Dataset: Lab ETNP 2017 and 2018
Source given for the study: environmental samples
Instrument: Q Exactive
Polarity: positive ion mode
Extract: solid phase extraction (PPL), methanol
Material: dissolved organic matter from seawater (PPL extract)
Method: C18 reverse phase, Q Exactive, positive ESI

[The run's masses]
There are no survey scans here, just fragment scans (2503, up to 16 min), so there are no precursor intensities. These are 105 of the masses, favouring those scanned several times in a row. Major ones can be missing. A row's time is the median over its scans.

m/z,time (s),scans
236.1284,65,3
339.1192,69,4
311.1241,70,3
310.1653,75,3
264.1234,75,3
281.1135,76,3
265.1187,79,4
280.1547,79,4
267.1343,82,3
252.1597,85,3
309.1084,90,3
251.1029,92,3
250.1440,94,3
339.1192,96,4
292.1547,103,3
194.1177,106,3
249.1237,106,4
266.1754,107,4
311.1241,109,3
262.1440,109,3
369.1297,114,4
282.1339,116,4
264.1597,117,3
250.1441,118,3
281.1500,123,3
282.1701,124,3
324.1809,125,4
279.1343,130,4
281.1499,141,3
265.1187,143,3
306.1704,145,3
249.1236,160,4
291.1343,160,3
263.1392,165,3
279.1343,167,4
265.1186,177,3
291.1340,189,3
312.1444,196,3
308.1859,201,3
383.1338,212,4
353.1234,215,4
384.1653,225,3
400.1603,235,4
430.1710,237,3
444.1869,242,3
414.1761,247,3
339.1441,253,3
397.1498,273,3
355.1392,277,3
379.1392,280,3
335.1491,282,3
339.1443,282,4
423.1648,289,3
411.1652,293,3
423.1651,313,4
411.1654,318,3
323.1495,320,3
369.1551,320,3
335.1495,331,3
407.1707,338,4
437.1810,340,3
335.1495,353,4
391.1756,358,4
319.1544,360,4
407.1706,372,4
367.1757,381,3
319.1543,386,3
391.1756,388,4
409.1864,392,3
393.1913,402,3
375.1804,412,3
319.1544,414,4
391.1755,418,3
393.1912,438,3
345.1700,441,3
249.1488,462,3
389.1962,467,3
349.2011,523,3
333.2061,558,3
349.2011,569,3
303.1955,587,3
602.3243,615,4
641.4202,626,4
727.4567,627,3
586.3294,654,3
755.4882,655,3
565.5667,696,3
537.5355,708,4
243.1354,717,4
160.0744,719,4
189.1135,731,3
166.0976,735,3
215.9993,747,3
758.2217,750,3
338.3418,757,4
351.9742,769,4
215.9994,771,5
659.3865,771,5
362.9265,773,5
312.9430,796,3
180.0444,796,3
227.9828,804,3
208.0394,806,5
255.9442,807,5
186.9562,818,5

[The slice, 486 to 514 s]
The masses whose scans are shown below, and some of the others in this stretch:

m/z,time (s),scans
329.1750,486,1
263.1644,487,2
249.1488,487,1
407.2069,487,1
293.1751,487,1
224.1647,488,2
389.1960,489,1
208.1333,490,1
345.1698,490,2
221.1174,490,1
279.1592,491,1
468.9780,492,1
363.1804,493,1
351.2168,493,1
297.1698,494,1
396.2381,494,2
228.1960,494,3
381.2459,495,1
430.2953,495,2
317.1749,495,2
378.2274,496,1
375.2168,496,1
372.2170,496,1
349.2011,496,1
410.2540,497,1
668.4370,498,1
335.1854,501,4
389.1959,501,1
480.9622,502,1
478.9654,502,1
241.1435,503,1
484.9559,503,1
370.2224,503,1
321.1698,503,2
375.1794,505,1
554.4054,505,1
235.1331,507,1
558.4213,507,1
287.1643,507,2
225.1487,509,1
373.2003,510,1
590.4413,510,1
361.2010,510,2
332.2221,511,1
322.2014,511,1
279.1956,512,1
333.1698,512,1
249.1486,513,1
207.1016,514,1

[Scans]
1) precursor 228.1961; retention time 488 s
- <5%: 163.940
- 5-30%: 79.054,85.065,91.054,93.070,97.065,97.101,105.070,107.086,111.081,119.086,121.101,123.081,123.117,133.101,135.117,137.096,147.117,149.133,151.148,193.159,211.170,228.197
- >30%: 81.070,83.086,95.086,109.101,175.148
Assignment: Composition C13H26NO2+; not identified further. Confidence 1.00. Class: Fatty Acyls.
Peaks:
  228.197 C13H26NO2+ precursor
  211.170 C13H23O2+
  193.159 C13H21O+
  175.148 C13H19+
  151.148 C11H19+
  149.133 C11H17+
  147.117 C11H15+
  135.117 C10H15+
  123.117 C9H15+
  123.081 C8H11O+
  121.101 C9H13+
  119.086 C9H11+
  111.081 C7H11O+
  109.101 C8H13+
  107.086 C8H11+
  105.070 C8H9+
  97.101 C7H13+
  97.065 C6H9O+
  95.086 C7H11+
  93.070 C7H9+
  91.054 C7H7+
  85.065 C5H9O+
  83.086 C6H11+
  81.070 C6H9+
  79.054 C6H7+

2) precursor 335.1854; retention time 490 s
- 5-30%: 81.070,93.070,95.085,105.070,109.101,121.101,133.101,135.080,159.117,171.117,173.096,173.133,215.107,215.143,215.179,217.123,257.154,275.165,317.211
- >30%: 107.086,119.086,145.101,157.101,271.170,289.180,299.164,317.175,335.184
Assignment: Composition C19H27O5+; not identified further. Confidence 1.00.
Peaks:
  335.184 C19H27O5+ precursor
  317.175 C19H25O4+
  299.164 C19H23O3+
  289.180 C18H25O3+
  275.165 C17H23O3+
  271.170 C18H23O2+
  257.154 C17H21O2+
  217.123 C14H17O2+
  215.179 C16H23+
  215.143 C15H19O+
  215.107 C14H15O2+
  173.133 C13H17+
  173.096 C12H13O+
  171.117 C13H15+
  159.117 C12H15+
  157.101 C12H13+
  135.080 C9H11O+
  121.101 C9H13+
  119.086 C9H11+
  109.101 C8H13+
  107.086 C8H11+
  105.070 C8H9+
  95.085 C7H11+
  93.070 C7H9+
  81.070 C6H9+

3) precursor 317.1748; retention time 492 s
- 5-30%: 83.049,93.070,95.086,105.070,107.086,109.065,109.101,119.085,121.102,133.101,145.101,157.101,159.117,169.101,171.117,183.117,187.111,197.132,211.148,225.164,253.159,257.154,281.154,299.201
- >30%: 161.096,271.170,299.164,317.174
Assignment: Composition C19H25O4+; not identified further. Confidence 1.00.
Peaks:
  317.174 C19H25O4+ precursor
  299.164 C19H23O3+
  281.154 C19H21O2+
  271.170 C18H23O2+
  257.154 C17H21O2+
  253.159 C18H21O+
  225.164 C17H21+
  211.148 C16H19+
  197.132 C15H17+
  187.111 C13H15O+
  183.117 C14H15+
  171.117 C13H15+
  169.101 C13H13+
  161.096 C11H13O+
  159.117 C12H15+
  157.101 C12H13+
  121.102 C9H13+
  119.085 C9H11+
  109.101 C8H13+
  109.065 C7H9O+
  107.086 C8H11+
  105.070 C8H9+
  95.086 C7H11+
  93.070 C7H9+
  83.049 C5H7O+

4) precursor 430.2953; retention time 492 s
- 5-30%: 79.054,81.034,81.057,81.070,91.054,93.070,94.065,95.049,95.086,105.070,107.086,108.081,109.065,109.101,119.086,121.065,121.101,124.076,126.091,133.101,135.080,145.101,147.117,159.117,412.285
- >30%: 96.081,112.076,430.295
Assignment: Composition C26H40NO4+; not identified further. Confidence 1.00.
Peaks:
  430.295 C26H40NO4+ precursor
  412.285 C26H38NO3+
  159.117 C12H15+
  147.117 C11H15+
  135.080 C9H11O+
  126.091 C7H12NO+
  124.076 C7H10NO+
  121.101 C9H13+
  121.065 C8H9O+
  119.086 C9H11+
  112.076 C6H10NO+
  109.101 C8H13+
  109.065 C7H9O+
  108.081 C7H10N+
  107.086 C8H11+
  105.070 C8H9+
  96.081 C6H10N+
  95.086 C7H11+
  95.049 C6H7O+
  94.065 C6H8N+
  93.070 C7H9+
  91.054 C7H7+
  81.070 C6H9+
  81.034 C5H5O+
  79.054 C6H7+

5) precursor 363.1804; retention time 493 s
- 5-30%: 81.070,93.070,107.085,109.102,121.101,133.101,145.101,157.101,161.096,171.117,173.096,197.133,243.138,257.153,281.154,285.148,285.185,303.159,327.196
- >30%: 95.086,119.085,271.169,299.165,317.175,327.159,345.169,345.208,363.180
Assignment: Ion C20H27O6+, likely [M+H]+ of C20H26O6; structure open. Confidence 0.91.
Peaks:
  363.180 C20H27O6+ precursor
  345.169 C20H25O5+
  327.159 C20H23O4+
  317.175 C19H25O4+
  303.159 C18H23O4+
  299.165 C19H23O3+
  285.185 C19H25O2+
  285.148 C18H21O3+
  281.154 C19H21O2+
  271.169 C18H23O2+
  257.153 C17H21O2+
  243.138 C16H19O2+
  197.133 C15H17+
  173.096 C12H13O+
  171.117 C13H15+
  161.096 C11H13O+
  157.101 C12H13+
  121.101 C9H13+
  119.085 C9H11+
  109.102 C8H13+
  107.085 C8H11+
  95.086 C7H11+
  93.070 C7H9+
  81.070 C6H9+

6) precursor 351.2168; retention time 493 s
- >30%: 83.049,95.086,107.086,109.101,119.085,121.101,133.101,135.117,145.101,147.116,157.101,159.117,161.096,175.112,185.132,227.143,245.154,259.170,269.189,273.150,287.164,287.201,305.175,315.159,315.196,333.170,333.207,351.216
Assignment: Ion C20H31O5+, likely [M+H]+ of C20H30O5; structure open. Confidence 0.84.
Peaks:
  351.216 C20H31O5+ precursor
  333.207 C20H29O4+
  315.196 C20H27O3+
  305.175 C18H25O4+
  287.201 C19H27O2+
  287.164 C18H23O3+
  273.150 C17H21O3+
  269.189 C19H25O+
  259.170 C17H23O2+
  245.154 C16H21O2+
  185.132 C14H17+
  175.112 C12H15O+
  161.096 C11H13O+
  159.117 C12H15+
  157.101 C12H13+
  147.116 C11H15+
  135.117 C10H15+
  121.101 C9H13+
  119.085 C9H11+
  109.101 C8H13+
  107.086 C8H11+
  95.086 C7H11+
  83.049 C5H7O+

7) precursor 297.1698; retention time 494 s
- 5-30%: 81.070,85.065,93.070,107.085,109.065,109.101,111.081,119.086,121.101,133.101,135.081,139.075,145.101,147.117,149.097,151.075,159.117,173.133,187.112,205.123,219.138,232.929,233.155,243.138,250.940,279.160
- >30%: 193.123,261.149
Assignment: Ion C16H25O5+, likely [M+H]+ of C16H24O5; structure open. Confidence 0.70.
Peaks:
  279.160 C16H23O4+
  261.149 C16H21O3+
  243.138 C16H19O2+
  233.155 C15H21O2+
  219.138 C14H19O2+
  205.123 C13H17O2+
  193.123 C12H17O2+
  187.112 C13H15O+
  173.133 C13H17+
  159.117 C12H15+
  151.075 C9H11O2+
  149.097 C10H13O+
  147.117 C11H15+
  139.075 C8H11O2+
  135.081 C9H11O+
  121.101 C9H13+
  119.086 C9H11+
  111.081 C7H11O+
  109.101 C8H13+
  109.065 C7H9O+
  107.085 C8H11+
  93.070 C7H9+
  85.065 C5H9O+
  81.070 C6H9+

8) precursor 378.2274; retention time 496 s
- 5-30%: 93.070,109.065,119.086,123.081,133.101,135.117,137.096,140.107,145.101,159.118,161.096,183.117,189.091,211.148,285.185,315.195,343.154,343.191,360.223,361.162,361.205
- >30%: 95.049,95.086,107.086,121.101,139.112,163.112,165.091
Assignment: Composition C21H32NO5+; not identified further. Confidence 0.97.
Peaks:
  343.191 C21H27O4+
  285.185 C19H25O2+
  211.148 C16H19+
  189.091 C12H13O2+
  183.117 C14H15+
  165.091 C10H13O2+
  163.112 C11H15O+
  161.096 C11H13O+
  159.118 C12H15+
  140.107 C8H14NO+
  139.112 C9H15O+
  137.096 C9H13O+
  135.117 C10H15+
  123.081 C8H11O+
  121.101 C9H13+
  119.086 C9H11+
  109.065 C7H9O+
  107.086 C8H11+
  95.086 C7H11+
  95.049 C6H7O+
  93.070 C7H9+

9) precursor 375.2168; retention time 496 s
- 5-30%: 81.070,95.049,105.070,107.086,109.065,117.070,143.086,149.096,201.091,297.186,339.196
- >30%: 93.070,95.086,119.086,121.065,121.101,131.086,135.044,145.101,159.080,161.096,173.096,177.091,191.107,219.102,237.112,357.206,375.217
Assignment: Composition C22H31O5+; not identified further. Confidence 1.00.
Peaks:
  375.217 C22H31O5+ precursor
  357.206 C22H29O4+
  339.196 C22H27O3+
  297.186 C20H25O2+
  237.112 C13H17O4+
  219.102 C13H15O3+
  201.091 C13H13O2+
  191.107 C12H15O2+
  177.091 C11H13O2+
  173.096 C12H13O+
  161.096 C11H13O+
  159.080 C11H11O+
  149.096 C10H13O+
  143.086 C11H11+
  135.044 C8H7O2+
  131.086 C10H11+
  121.101 C9H13+
  121.065 C8H9O+
  119.086 C9H11+
  117.070 C9H9+
  109.065 C7H9O+
  107.086 C8H11+
  105.070 C8H9+
  95.086 C7H11+
  95.049 C6H7O+
  93.070 C7H9+
  81.070 C6H9+

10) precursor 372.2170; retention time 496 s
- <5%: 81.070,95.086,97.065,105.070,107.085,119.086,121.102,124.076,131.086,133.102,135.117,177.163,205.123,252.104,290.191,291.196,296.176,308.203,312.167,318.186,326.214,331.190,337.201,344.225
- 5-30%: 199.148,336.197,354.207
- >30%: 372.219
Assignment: Composition C22H30NO4+; not identified further. Confidence 1.00.
Peaks:
  372.219 C22H30NO4+ precursor
  354.207 C22H28NO3+
  336.197 C22H26NO2+
  331.190 C20H27O4+
  318.186 C22H24NO+
  291.196 C18H27O3+
  290.191 C21H24N+
  205.123 C13H17O2+
  199.148 C15H19+
  177.163 C13H21+
  135.117 C10H15+
  131.086 C10H11+
  124.076 C7H10NO+
  121.102 C9H13+
  119.086 C9H11+
  107.085 C8H11+
  105.070 C8H9+
  97.065 C6H9O+
  95.086 C7H11+
  81.070 C6H9+

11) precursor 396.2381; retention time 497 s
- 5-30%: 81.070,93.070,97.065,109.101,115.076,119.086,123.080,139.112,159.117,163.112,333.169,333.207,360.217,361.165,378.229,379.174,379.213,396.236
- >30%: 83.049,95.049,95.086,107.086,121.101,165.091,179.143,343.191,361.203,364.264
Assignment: Composition C21H34NO6+; not identified further. Confidence 1.00.
Peaks:
  396.236 C21H34NO6+ precursor
  379.213 C21H31O6+
  378.229 C21H32NO5+
  360.217 C21H30NO4+
  343.191 C21H27O4+
  333.207 C20H29O4+
  333.169 C19H25O5+
  179.143 C12H19O+
  165.091 C10H13O2+
  163.112 C11H15O+
  159.117 C12H15+
  139.112 C9H15O+
  123.080 C8H11O+
  121.101 C9H13+
  119.086 C9H11+
  115.076 C6H11O2+
  109.101 C8H13+
  107.086 C8H11+
  97.065 C6H9O+
  95.086 C7H11+
  95.049 C6H7O+
  93.070 C7H9+
  83.049 C5H7O+
  81.070 C6H9+

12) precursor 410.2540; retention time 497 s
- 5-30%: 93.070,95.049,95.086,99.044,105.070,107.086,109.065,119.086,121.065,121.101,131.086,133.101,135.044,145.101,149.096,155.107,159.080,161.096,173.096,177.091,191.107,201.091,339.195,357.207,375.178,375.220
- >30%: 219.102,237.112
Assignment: Ion C22H36NO6+, likely [M+NH4]+ of C22H32O6; structure open. Confidence 0.97.
Peaks:
  357.207 C22H29O4+
  339.195 C22H27O3+
  237.112 C13H17O4+
  219.102 C13H15O3+
  201.091 C13H13O2+
  191.107 C12H15O2+
  177.091 C11H13O2+
  173.096 C12H13O+
  161.096 C11H13O+
  159.080 C11H11O+
  155.107 C9H15O2+
  149.096 C10H13O+
  135.044 C8H7O2+
  131.086 C10H11+
  121.101 C9H13+
  121.065 C8H9O+
  119.086 C9H11+
  109.065 C7H9O+
  107.086 C8H11+
  105.070 C8H9+
  99.044 C5H7O2+
  95.086 C7H11+
  95.049 C6H7O+
  93.070 C7H9+

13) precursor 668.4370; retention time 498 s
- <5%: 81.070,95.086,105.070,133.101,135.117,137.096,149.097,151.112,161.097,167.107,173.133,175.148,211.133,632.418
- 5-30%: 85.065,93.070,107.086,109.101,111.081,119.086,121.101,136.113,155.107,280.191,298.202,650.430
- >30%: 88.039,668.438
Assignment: Composition C36H62NO10+; not identified further. Confidence 0.99.
Peaks:
  668.438 C36H62NO10+ precursor
  632.418 C36H58NO8+
  298.202 C16H28NO4+
  280.191 C16H26NO3+
  211.133 C12H19O3+
  175.148 C13H19+
  173.133 C13H17+
  167.107 C10H15O2+
  161.097 C11H13O+
  155.107 C9H15O2+
  151.112 C10H15O+
  149.097 C10H13O+
  137.096 C9H13O+
  136.113 C9H14N+
  135.117 C10H15+
  121.101 C9H13+
  119.086 C9H11+
  111.081 C7H11O+
  109.101 C8H13+
  107.086 C8H11+
  105.070 C8H9+
  95.086 C7H11+
  93.070 C7H9+
  88.039 C3H6NO2+
  85.065 C5H9O+
  81.070 C6H9+

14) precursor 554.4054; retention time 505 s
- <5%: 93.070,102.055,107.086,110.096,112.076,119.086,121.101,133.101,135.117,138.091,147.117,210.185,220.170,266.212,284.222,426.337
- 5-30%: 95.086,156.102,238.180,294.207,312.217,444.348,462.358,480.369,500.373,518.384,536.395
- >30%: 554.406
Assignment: Composition C31H56NO7+; not identified further. Confidence 0.91.
Peaks:
  554.406 C31H56NO7+ precursor
  536.395 C31H54NO6+
  518.384 C31H52NO5+
  500.373 C31H50NO4+
  480.369 C28H50NO5+
  462.358 C28H48NO4+
  444.348 C28H46NO3+
  426.337 C28H44NO2+
  312.217 C17H30NO4+
  294.207 C17H28NO3+
  284.222 C16H30NO3+
  266.212 C16H28NO2+
  238.180 C14H24NO2+
  220.170 C14H22NO+
  210.185 C13H24NO+
  156.102 C8H14NO2+
  147.117 C11H15+
  138.091 C8H12NO+
  135.117 C10H15+
  121.101 C9H13+
  119.086 C9H11+
  112.076 C6H10NO+
  110.096 C7H12N+
  107.086 C8H11+
  102.055 C4H8NO2+
  95.086 C7H11+
  93.070 C7H9+

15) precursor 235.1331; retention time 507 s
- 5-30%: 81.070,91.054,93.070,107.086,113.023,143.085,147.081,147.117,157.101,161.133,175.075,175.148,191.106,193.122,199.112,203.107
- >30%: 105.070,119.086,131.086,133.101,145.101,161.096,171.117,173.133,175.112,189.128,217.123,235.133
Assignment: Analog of parthenolide (C=C1C(=O)OC2C1CCC(C)=CCCC1(C)OC21); mass difference -14.0157, -CH2. Formula C14H18O3, [M+H]+. Most simply one CH2 fewer (demethylated form or lower homolog), position undetermined. The formula is firmer than the structure.
Peaks:
  235.133 C14H19O3+ precursor
  217.123 C14H17O2+
  203.107 C13H15O2+
  199.112 C14H15O+
  191.106 C12H15O2+
  189.128 C13H17O+
  175.112 C12H15O+
  175.075 C11H11O2+
  173.133 C13H17+
  171.117 C13H15+
  161.133 C12H17+
  161.096 C11H13O+
  157.101 C12H13+
  147.117 C11H15+
  147.081 C10H11O+
  143.085 C11H11+
  131.086 C10H11+
  119.086 C9H11+
  107.086 C8H11+
  105.070 C8H9+
  93.070 C7H9+
  91.054 C7H7+
  81.070 C6H9+

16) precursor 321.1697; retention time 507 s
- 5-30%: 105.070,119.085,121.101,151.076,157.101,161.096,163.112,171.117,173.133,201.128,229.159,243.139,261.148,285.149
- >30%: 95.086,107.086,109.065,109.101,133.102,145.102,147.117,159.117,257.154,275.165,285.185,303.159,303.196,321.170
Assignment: Ion C18H25O5+, likely [M+H]+ of C18H24O5; structure open. Confidence 0.89.
Peaks:
  321.170 C18H25O5+ precursor
  303.159 C18H23O4+
  285.149 C18H21O3+
  275.165 C17H23O3+
  261.148 C16H21O3+
  257.154 C17H21O2+
  243.139 C16H19O2+
  229.159 C16H21O+
  201.128 C14H17O+
  173.133 C13H17+
  171.117 C13H15+
  163.112 C11H15O+
  161.096 C11H13O+
  159.117 C12H15+
  157.101 C12H13+
  151.076 C9H11O2+
  147.117 C11H15+
  121.101 C9H13+
  119.085 C9H11+
  109.101 C8H13+
  109.065 C7H9O+
  107.086 C8H11+
  105.070 C8H9+
  95.086 C7H11+

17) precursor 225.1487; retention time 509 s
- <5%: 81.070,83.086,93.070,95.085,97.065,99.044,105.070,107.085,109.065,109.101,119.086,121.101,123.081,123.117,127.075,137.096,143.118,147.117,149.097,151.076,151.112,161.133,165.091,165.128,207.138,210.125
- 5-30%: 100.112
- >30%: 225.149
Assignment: Ion C13H21O3+, likely [M+H]+ of C13H20O3; structure open. Confidence 0.79.
Peaks:
  225.149 C13H21O3+ precursor
  210.125 C12H18O3+•
  207.138 C13H19O2+
  165.128 C11H17O+
  165.091 C10H13O2+
  161.133 C12H17+
  151.112 C10H15O+
  151.076 C9H11O2+
  149.097 C10H13O+
  147.117 C11H15+
  137.096 C9H13O+
  127.075 C7H11O2+
  123.117 C9H15+
  123.081 C8H11O+
  121.101 C9H13+
  119.086 C9H11+
  109.101 C8H13+
  109.065 C7H9O+
  107.085 C8H11+
  105.070 C8H9+
  99.044 C5H7O2+
  97.065 C6H9O+
  95.085 C7H11+
  93.070 C7H9+
  83.086 C6H11+
  81.070 C6H9+

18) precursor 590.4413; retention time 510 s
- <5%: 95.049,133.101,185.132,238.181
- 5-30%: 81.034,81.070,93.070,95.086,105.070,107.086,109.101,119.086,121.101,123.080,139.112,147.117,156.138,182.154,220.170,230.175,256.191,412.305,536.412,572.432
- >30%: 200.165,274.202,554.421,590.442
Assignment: Composition C35H60NO6+; not identified further. Confidence 0.97.
Peaks:
  590.442 C35H60NO6+ precursor
  572.432 C35H58NO5+
  554.421 C35H56NO4+
  536.412 C35H54NO3+
  412.305 C23H42NO5+
  274.202 C14H28NO4+
  256.191 C14H26NO3+
  238.181 C14H24NO2+
  230.175 C12H24NO3+
  220.170 C14H22NO+
  200.165 C11H22NO2+
  185.132 C14H17+
  182.154 C11H20NO+
  156.138 C9H18NO+
  147.117 C11H15+
  139.112 C9H15O+
  123.080 C8H11O+
  121.101 C9H13+
  119.086 C9H11+
  109.101 C8H13+
  107.086 C8H11+
  105.070 C8H9+
  95.086 C7H11+
  95.049 C6H7O+
  93.070 C7H9+
  81.070 C6H9+
  81.034 C5H5O+

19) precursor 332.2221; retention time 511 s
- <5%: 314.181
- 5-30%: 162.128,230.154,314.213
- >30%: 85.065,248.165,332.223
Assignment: Composition C20H30NO3+; not identified further. Confidence 1.00.
Peaks:
  332.223 C20H30NO3+ precursor
  314.213 C20H28NO2+
  248.165 C15H22NO2+
  230.154 C15H20NO+
  162.128 C11H16N+
  85.065 C5H9O+

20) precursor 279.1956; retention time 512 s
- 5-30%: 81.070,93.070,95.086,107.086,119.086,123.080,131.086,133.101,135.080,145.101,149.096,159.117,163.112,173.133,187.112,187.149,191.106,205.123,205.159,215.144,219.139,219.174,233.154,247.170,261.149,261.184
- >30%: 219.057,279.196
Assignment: Composition C17H27O3+; not identified further. Confidence 0.99.
Peaks:
  279.196 C17H27O3+ precursor
  261.184 C17H25O2+
  247.170 C16H23O2+
  233.154 C15H21O2+
  219.174 C15H23O+
  219.139 C14H19O2+
  215.144 C15H19O+
  205.159 C14H21O+
  205.123 C13H17O2+
  191.106 C12H15O2+
  187.149 C14H19+
  173.133 C13H17+
  163.112 C11H15O+
  159.117 C12H15+
  149.096 C10H13O+
  135.080 C9H11O+
  131.086 C10H11+
  123.080 C8H11O+
  119.086 C9H11+
  107.086 C8H11+
  95.086 C7H11+
  93.070 C7H9+
  81.070 C6H9+

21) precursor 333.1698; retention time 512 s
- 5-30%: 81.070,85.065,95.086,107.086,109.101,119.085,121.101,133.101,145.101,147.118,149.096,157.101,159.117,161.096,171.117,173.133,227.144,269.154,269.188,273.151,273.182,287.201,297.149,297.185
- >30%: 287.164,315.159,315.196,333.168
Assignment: Composition C19H25O5+; not identified further. Confidence 1.00.
Peaks:
  333.168 C19H25O5+ precursor
  315.159 C19H23O4+
  297.149 C19H21O3+
  287.164 C18H23O3+
  269.154 C18H21O2+
  227.144 C16H19O+
  173.133 C13H17+
  171.117 C13H15+
  161.096 C11H13O+
  159.117 C12H15+
  157.101 C12H13+
  149.096 C10H13O+
  147.118 C11H15+
  121.101 C9H13+
  119.085 C9H11+
  109.101 C8H13+
  107.086 C8H11+
  95.086 C7H11+
  85.065 C5H9O+
  81.070 C6H9+

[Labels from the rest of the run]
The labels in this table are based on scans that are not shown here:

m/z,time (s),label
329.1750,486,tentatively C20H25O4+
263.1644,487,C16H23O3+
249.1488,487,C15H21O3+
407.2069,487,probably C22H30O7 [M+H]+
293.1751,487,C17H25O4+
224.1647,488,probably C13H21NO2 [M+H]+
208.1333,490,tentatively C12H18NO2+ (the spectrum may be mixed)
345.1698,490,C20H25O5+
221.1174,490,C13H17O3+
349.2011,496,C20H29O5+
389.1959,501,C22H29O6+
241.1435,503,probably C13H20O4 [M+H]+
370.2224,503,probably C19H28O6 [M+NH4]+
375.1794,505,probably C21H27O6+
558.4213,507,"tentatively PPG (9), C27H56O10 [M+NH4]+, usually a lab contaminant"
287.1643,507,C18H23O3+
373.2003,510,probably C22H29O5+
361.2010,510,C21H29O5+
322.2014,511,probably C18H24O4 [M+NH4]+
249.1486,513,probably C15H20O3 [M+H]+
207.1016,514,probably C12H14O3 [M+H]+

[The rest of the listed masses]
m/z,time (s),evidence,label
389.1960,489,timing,probably [M+H-H2O]+ of the molecule that gives 407.2069 (C22H30O7)
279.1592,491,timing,probably [M+H-H2O]+ of the molecule that gives 297.1698 (C16H24O5)
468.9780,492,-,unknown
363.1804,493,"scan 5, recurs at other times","probably C20H26O6 [M+H]+ (perhaps background, or a peak's tail)"
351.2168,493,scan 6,probably C20H30O5 [M+H]+
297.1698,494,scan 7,probably C16H24O5 [M+H]+
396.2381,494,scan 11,C21H34NO6+
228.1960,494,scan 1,C13H26NO2+
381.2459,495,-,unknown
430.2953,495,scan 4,C26H40NO4+
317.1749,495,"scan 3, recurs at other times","C19H25O4+ (perhaps background, or a peak's tail)"
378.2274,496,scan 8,C21H32NO5+
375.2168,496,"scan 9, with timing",probably [M+H-H2O]+ of the molecule that gives 410.2540 (C22H32O6)
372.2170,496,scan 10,C22H30NO4+
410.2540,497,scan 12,probably C22H32O6 [M+NH4]+
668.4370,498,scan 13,C36H62NO10+
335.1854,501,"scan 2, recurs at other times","C19H27O5+ (perhaps background, or a peak's tail)"
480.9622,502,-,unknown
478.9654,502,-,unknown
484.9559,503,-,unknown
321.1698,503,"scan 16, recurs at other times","probably C18H24O5 [M+H]+ (perhaps background, or a peak's tail)"
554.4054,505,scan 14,C31H56NO7+
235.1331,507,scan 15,probably C14H18O3 [M+H]+
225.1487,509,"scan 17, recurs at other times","probably C13H20O3 [M+H]+ (perhaps background, or a peak's tail)"
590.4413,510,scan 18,C35H60NO6+
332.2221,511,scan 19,C20H30NO3+
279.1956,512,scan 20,C17H27O3+
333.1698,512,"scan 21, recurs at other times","C19H25O5+ (perhaps background, or a peak's tail)"

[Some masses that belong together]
- At 487 s, 2 masses probably come from one molecule, C22H30O7: 407.2069 [M+H]+ and 389.1960 [M+H-H2O]+.
- At 494 s, 2 masses probably come from one molecule, C16H24O5: 297.1698 [M+H]+ and 279.1592 [M+H-H2O]+.
- At 497 s, 2 masses probably come from one molecule, C22H32O6: 410.2540 [M+NH4]+ and 375.2168 [M+H-H2O]+.